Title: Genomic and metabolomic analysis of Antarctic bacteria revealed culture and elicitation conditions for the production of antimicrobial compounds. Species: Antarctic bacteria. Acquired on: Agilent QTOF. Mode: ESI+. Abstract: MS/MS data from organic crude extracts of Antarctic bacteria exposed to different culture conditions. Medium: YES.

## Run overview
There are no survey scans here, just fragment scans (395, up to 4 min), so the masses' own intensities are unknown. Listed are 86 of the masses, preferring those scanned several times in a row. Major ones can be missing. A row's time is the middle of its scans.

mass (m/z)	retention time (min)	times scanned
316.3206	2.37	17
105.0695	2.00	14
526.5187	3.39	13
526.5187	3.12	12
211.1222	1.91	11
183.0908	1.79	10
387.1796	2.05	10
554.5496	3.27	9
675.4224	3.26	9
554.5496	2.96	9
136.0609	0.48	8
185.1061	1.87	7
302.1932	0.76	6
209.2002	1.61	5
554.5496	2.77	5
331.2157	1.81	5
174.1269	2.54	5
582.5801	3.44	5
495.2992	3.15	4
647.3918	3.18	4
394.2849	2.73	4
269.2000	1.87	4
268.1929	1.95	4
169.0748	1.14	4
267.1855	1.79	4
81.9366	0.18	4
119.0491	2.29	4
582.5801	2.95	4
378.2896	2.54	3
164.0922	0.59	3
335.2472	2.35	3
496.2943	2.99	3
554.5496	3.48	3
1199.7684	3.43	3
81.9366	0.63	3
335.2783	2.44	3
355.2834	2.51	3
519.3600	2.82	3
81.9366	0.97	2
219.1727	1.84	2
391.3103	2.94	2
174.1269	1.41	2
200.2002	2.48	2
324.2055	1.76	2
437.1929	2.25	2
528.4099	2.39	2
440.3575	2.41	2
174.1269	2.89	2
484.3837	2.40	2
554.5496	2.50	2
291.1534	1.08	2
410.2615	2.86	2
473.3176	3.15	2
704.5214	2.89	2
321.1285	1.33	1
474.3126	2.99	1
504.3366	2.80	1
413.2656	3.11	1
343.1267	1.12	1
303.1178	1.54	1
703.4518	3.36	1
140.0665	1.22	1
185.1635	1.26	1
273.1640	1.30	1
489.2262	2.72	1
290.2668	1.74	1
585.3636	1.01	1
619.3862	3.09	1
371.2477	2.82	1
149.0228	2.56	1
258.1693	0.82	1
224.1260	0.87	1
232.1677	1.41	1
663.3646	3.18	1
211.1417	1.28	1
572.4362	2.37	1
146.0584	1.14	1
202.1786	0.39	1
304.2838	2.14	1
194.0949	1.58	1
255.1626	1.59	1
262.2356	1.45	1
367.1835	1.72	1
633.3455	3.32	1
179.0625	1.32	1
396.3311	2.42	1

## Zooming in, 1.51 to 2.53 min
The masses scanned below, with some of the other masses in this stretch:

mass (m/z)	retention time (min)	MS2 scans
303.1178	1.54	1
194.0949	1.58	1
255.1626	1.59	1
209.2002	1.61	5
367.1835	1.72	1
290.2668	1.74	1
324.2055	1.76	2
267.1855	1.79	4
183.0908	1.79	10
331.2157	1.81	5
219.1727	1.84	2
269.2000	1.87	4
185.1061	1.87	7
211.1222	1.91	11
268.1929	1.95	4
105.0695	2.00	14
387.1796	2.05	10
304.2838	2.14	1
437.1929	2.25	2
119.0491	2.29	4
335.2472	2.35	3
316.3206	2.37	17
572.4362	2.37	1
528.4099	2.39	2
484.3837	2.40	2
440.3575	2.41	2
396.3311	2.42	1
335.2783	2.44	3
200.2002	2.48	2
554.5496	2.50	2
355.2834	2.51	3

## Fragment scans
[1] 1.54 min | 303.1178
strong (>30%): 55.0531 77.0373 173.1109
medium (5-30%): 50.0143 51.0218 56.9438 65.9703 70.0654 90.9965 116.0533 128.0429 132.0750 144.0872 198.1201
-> By mass alone: 70.0654 C4H8N+, 55.0531 C4H7+. Often a marker: 70.0654 (proline immonium); isomers are possible.

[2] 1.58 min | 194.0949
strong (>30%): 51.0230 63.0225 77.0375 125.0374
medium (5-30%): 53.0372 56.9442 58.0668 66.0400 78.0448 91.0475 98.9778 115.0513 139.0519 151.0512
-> Tentative composition C14H12N+. This ion alone may not settle the call. (p = 0.60).
Fragment ions:
51.0230 C4H3+ (C10H9N lost)
53.0372 C4H5+ (C10H7N lost)
63.0225 C5H3+ (C9H9N lost)
77.0375 C6H5+ (C8H7N lost)

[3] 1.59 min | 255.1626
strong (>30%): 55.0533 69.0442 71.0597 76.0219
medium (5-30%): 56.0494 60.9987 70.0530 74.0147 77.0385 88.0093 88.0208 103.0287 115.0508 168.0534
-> By mass alone: 77.0385 C6H5+, 71.0597 C3H7N2+, 69.0442 C3H5N2+, 56.0494 C3H6N+, 55.0533 C4H7+.

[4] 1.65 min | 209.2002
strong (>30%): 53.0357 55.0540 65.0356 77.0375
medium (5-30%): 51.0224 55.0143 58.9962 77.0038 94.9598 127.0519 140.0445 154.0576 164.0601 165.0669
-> The ion is C13H25N2+. A better scan would help confirm this. Some main peaks are unassigned, so the spectrum may be mixed.

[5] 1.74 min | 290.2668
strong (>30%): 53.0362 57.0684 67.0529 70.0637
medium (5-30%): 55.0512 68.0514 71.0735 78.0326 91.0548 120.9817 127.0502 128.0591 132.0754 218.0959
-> C16H36NO3+; most likely C16H35NO3 as [M+H]+. No structure assigned. A better scan would help confirm this. (p = 0.82).
Fragment ions:
57.0684 C4H9+
67.0529 C5H7+
70.0637 C4H8N+
91.0548 C7H7+
Ranked candidates for C16H35NO3 [M+H]+:
2-[decyl-[2-(2-hydroxyethoxy)ethyl]amino]ethanol, CCCCCCCCCCN(CCO)CCOCCO (0.39)
2-[2-decoxyethyl(2-hydroxyethyl)amino]ethanol, CCCCCCCCCCOCCN(CCO)CCO (0.27)
not listed (0.34)

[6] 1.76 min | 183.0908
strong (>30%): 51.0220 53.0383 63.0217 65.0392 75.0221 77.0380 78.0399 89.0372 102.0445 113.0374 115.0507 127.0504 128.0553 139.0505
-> C12H11N2+; most likely C12H10N2 as [M+H]+. No structure assigned. Some main peaks are unassigned, so the spectrum may be mixed.

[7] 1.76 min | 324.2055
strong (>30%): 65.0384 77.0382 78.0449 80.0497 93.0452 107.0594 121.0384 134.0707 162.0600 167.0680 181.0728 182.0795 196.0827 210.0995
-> C20H26N3O+; most likely C20H25N3O as [M+H]+. No structure assigned. Some main peaks are unassigned, so the spectrum may be mixed.

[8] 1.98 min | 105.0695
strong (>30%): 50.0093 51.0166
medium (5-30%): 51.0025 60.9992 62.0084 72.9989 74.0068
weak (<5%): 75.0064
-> The ion is C8H9+. Some main peaks are unassigned, so the spectrum may be mixed.

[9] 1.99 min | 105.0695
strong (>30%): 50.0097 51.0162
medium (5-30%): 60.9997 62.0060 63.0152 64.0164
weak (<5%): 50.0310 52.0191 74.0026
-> The ion is C8H9+. Some main peaks are unassigned, so the spectrum may be mixed.

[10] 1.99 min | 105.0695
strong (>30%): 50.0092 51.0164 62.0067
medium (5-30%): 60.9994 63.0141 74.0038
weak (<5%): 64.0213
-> The ion is C8H9+. Some main peaks are unassigned, so the spectrum may be mixed.

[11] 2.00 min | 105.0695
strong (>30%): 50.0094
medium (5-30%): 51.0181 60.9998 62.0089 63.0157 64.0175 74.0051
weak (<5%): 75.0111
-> The ion is C8H9+. Some main peaks are unassigned, so the spectrum may be mixed.

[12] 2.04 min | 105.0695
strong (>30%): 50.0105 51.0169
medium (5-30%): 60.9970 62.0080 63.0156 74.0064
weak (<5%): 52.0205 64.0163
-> The ion is C8H9+. Some main peaks are unassigned, so the spectrum may be mixed.

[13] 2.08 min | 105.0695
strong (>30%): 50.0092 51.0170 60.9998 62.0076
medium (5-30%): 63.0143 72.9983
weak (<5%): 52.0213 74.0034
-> The ion is C8H9+. Some main peaks are unassigned, so the spectrum may be mixed.

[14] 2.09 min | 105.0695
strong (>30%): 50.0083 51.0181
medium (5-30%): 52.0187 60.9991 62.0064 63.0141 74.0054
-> The ion is C8H9+. Some main peaks are unassigned, so the spectrum may be mixed.

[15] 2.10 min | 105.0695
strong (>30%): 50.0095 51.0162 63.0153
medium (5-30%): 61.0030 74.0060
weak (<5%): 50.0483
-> The ion is C8H9+. Some main peaks are unassigned, so the spectrum may be mixed.

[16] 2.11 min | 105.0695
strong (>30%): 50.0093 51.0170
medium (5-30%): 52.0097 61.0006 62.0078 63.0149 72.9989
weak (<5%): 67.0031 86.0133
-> The ion is C8H9+. Some main peaks are unassigned, so the spectrum may be mixed.

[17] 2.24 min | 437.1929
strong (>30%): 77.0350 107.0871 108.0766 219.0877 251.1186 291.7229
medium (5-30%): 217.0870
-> Tentative composition C24H30NaO6+. A better scan would help confirm this.

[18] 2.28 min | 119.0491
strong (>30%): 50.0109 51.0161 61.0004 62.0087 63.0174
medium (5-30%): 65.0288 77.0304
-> Tentative composition C8H7O+. A better scan would help confirm this. Some main peaks are unassigned, so the spectrum may be mixed.

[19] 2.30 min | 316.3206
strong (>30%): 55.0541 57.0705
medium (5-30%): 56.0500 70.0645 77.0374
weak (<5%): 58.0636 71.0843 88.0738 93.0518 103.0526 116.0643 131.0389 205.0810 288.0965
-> Tentatively 2-[2-hydroxyethyl(pentadecyl)amino]ethanol, CCCCCCCCCCCCCCCN(CCO)CCO or a related isomer (C19H41NO2, [M+H]+). (p = 0.53).
Fragment ions:
55.0541 C4H7+
56.0500 C3H6N+
57.0705 C4H9+
70.0645 C4H8N+

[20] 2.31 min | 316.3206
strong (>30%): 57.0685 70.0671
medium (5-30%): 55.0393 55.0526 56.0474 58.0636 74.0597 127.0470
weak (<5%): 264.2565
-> Tentatively 2-[2-hydroxyethyl(pentadecyl)amino]ethanol, CCCCCCCCCCCCCCCN(CCO)CCO or a related isomer (C19H41NO2, [M+H]+). (p = 0.53).
Fragment ions:
55.0526 C4H7+
57.0685 C4H9+
58.0636 C3H8N+
74.0597 C3H8NO+

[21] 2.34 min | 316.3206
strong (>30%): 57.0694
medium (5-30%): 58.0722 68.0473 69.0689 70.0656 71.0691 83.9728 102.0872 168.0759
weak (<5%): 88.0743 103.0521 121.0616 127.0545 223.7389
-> Tentatively 2-[2-hydroxyethyl(pentadecyl)amino]ethanol, CCCCCCCCCCCCCCCN(CCO)CCO or a related isomer (C19H41NO2, [M+H]+). (p = 0.51). Class: Organonitrogen compounds. A better scan would help confirm this.
Fragment ions:
57.0694 C4H9+
69.0689 C5H9+
70.0656 C4H8N+
88.0743 C4H10NO+

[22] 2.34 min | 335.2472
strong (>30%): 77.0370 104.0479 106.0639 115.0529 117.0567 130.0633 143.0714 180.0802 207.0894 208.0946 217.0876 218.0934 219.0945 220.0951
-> C23H31N2+; most likely C23H30N2 as [M+H]+. No structure assigned. (p = 0.79).
Fragment ions:
77.0370 C6H5+
104.0479 C7H6N+
106.0639 C7H8N+
115.0529 C9H7+
130.0633 C9H8N+
180.0802 C13H10N+ (C10H21N lost)
207.0894 C14H11N2+ (C9H20 lost)

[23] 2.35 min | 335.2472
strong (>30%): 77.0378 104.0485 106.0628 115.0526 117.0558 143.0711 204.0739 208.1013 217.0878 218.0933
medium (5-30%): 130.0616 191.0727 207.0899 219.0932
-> C23H31N2+; most likely C23H30N2 as [M+H]+. No structure assigned.

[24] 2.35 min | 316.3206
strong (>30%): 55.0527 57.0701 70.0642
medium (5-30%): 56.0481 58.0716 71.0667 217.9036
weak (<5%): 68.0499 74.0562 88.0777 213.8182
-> Tentatively 2-[2-hydroxyethyl(pentadecyl)amino]ethanol, CCCCCCCCCCCCCCCN(CCO)CCO or a related isomer (C19H41NO2, [M+H]+). (p = 0.54). Class: Organonitrogen compounds.
Fragment ions:
55.0527 C4H7+
56.0481 C3H6N+
57.0701 C4H9+
68.0499 C4H6N+
70.0642 C4H8N+

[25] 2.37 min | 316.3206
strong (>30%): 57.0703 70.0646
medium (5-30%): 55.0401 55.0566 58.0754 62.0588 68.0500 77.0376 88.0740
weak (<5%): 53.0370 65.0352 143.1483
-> Tentatively 2-[2-hydroxyethyl(pentadecyl)amino]ethanol, CCCCCCCCCCCCCCCN(CCO)CCO or a related isomer (C19H41NO2, [M+H]+). (p = 0.55).
Fragment ions:
53.0370 C4H5+
57.0703 C4H9+
62.0588 C2H8NO+
68.0500 C4H6N+
70.0646 C4H8N+
88.0740 C4H10NO+

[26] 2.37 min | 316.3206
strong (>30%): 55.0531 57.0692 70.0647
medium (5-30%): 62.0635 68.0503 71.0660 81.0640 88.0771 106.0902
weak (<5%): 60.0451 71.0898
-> Tentatively 2-[2-hydroxyethyl(pentadecyl)amino]ethanol, CCCCCCCCCCCCCCCN(CCO)CCO or a related isomer (C19H41NO2, [M+H]+). (p = 0.55).
Fragment ions:
55.0531 C4H7+
57.0692 C4H9+
68.0503 C4H6N+
70.0647 C4H8N+

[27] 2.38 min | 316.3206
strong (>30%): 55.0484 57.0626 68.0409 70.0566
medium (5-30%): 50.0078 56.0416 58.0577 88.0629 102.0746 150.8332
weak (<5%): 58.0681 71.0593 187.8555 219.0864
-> Tentative composition C19H42NO2+. A better scan would help confirm this. Some main peaks are unassigned, so the spectrum may be mixed.

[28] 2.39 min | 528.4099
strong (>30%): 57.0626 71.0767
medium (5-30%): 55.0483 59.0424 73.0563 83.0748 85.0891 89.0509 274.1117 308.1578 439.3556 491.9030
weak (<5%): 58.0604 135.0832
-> Tentative composition C26H58NO9+. A better scan would help confirm this. Some main peaks are unassigned, so the spectrum may be mixed.

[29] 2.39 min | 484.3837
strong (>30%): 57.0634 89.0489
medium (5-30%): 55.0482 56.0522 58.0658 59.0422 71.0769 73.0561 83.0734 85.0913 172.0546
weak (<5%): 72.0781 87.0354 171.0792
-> The ion is C24H54NO8+. A better scan would help confirm this. Some main peaks are unassigned, so the spectrum may be mixed.

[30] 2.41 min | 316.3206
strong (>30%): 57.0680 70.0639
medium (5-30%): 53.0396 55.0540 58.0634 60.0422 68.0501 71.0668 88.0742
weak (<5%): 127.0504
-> Tentatively 2-[2-hydroxyethyl(pentadecyl)amino]ethanol, CCCCCCCCCCCCCCCN(CCO)CCO or a related isomer (C19H41NO2, [M+H]+). (p = 0.54).
Fragment ions:
53.0396 C4H5+
55.0540 C4H7+
58.0634 C3H8N+
68.0501 C4H6N+
70.0639 C4H8N+
88.0742 C4H10NO+

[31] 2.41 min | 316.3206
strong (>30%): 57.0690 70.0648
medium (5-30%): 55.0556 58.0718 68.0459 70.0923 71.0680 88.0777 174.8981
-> Tentatively 2-[2-hydroxyethyl(pentadecyl)amino]ethanol, CCCCCCCCCCCCCCCN(CCO)CCO or a related isomer (C19H41NO2, [M+H]+). (p = 0.55).
Fragment ions:
55.0556 C4H7+
57.0690 C4H9+
70.0648 C4H8N+

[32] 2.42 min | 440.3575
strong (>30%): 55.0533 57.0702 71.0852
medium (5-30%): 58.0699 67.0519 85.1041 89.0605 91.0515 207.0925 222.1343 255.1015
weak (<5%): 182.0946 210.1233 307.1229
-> C22H50NO7+; most likely C22H46O7 as [M+NH4]+. No structure assigned. (p = 0.81). Class: Organooxygen compounds.
Fragment ions:
55.0533 C4H7+
57.0702 C4H9+
71.0852 C5H11+
89.0605 C4H9O2+
222.1343 C9H20NO5+
Ranked candidates for C22H46O7 [M+NH4]+:
CCCCCCCCCCOCCOCCOCCOCCOCCOCCO (0.50)
not listed (0.50)

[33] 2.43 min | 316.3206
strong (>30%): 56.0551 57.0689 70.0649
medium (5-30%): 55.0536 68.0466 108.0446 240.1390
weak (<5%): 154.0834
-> Tentatively 2-[2-hydroxyethyl(pentadecyl)amino]ethanol, CCCCCCCCCCCCCCCN(CCO)CCO or a related isomer (C19H41NO2, [M+H]+). (p = 0.53). Class: Organonitrogen compounds.
Fragment ions:
55.0536 C4H7+
57.0689 C4H9+
70.0649 C4H8N+

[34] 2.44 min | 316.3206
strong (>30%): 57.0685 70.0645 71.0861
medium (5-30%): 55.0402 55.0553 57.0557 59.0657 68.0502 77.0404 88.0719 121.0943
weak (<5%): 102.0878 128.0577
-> Tentatively 2-[2-hydroxyethyl(pentadecyl)amino]ethanol, CCCCCCCCCCCCCCCN(CCO)CCO or a related isomer (C19H41NO2, [M+H]+). (p = 0.53).
Fragment ions:
55.0553 C4H7+
57.0685 C4H9+
68.0502 C4H6N+
70.0645 C4H8N+
71.0861 C5H11+

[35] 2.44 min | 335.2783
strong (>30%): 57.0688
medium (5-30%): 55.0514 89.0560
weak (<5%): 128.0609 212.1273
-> C18H39O5+; most likely C18H38O5 as [M+H]+. No structure assigned. (p = 0.92). Class: Organooxygen compounds. A better scan would help confirm this.
Fragment ions:
57.0688 C4H9+
Ranked candidates for C18H38O5 [M+H]+:
2-[2-[2-(2-decoxyethoxy)ethoxy]ethoxy]ethanol, CCCCCCCCCCOCCOCCOCCOCCO (0.42)
2-[2-[2-[2-(3-methylnonoxy)ethoxy]ethoxy]ethoxy]ethanol, CCCCCCC(C)CCOCCOCCOCCOCCO (0.05)
not listed (0.53)

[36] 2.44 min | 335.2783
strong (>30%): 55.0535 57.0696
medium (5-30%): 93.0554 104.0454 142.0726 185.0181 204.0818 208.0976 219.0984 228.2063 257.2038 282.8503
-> Tentative composition C18H39O5+. (p = 0.54).
Fragment ions:
55.0535 C4H7+
57.0696 C4H9+
93.0554 C3H9O3+

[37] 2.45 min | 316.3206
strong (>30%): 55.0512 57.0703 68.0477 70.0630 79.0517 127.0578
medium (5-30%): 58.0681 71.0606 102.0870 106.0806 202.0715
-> The ion is C19H42NO2+. Some main peaks are unassigned, so the spectrum may be mixed.

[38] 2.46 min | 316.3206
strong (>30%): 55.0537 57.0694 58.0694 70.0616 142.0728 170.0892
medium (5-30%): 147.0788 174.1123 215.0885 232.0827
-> The ion is C19H42NO2+. A better scan would help confirm this. Some main peaks are unassigned, so the spectrum may be mixed.

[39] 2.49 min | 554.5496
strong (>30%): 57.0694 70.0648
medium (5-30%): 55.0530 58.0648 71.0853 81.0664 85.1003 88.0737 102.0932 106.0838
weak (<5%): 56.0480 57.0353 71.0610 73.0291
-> Tentative composition C35H72NO3+. (p = 0.88).
Fragment ions:
55.0530 C4H7+
57.0694 C4H9+
71.0853 C5H11+
73.0291 C3H5O2+
85.1003 C6H13+

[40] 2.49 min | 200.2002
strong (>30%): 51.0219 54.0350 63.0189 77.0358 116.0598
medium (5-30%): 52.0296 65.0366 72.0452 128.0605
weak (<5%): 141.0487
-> Tentative composition C12H26NO+. Some main peaks are unassigned, so the spectrum may be mixed.

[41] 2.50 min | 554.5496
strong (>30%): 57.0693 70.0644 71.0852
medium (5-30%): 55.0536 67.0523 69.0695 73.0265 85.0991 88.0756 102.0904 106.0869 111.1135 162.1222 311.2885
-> Tentative composition C35H72NO3+. (p = 0.88).
Fragment ions:
55.0536 C4H7+
57.0693 C4H9+
69.0695 C5H9+
71.0852 C5H11+
73.0265 C3H5O2+

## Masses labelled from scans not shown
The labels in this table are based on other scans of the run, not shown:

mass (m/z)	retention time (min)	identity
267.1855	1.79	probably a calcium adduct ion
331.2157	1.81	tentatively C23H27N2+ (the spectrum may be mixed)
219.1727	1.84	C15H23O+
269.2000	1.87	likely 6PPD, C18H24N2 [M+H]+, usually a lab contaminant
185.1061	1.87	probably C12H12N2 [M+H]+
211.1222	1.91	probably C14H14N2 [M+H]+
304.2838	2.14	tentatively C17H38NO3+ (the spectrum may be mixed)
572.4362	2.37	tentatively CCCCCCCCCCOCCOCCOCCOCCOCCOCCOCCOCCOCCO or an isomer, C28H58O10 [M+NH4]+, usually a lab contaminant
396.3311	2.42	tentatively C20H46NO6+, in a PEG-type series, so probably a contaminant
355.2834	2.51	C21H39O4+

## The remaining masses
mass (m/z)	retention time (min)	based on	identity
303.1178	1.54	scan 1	no label
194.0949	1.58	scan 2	tentatively C14H12N+
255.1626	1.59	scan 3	no label
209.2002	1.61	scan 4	probably C13H25N2+ (the spectrum may be mixed)
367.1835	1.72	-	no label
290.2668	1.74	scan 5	probably C16H35NO3 [M+H]+
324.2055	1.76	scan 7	probably C20H25N3O [M+H]+ (the spectrum may be mixed)
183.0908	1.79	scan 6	probably C12H10N2 [M+H]+ (the spectrum may be mixed)
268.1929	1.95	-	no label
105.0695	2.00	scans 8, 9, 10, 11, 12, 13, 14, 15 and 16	probably C8H9+ (the spectrum may be mixed)
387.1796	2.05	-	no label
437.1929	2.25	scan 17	tentatively C24H30NaO6+
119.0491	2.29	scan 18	tentatively C8H7O+ (the spectrum may be mixed)
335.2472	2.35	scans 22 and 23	probably C23H30N2 [M+H]+
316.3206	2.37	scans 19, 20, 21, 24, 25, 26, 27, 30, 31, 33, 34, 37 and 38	tentatively 2-[2-hydroxyethyl(pentadecyl)amino]ethanol or an isomer, C19H41NO2 [M+H]+, usually a lab contaminant
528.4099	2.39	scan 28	tentatively C26H58NO9+ (the spectrum may be mixed), in a PEG-type series, so probably a contaminant
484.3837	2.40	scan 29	probably C24H54NO8+ (the spectrum may be mixed), in a PEG-type series, so probably a contaminant
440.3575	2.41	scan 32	probably C22H46O7 [M+NH4]+, in a PEG-type series, so probably a contaminant
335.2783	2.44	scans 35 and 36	probably C18H38O5 [M+H]+
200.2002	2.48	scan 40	tentatively C12H26NO+ (the spectrum may be mixed)
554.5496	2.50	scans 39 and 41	tentatively C35H72NO3+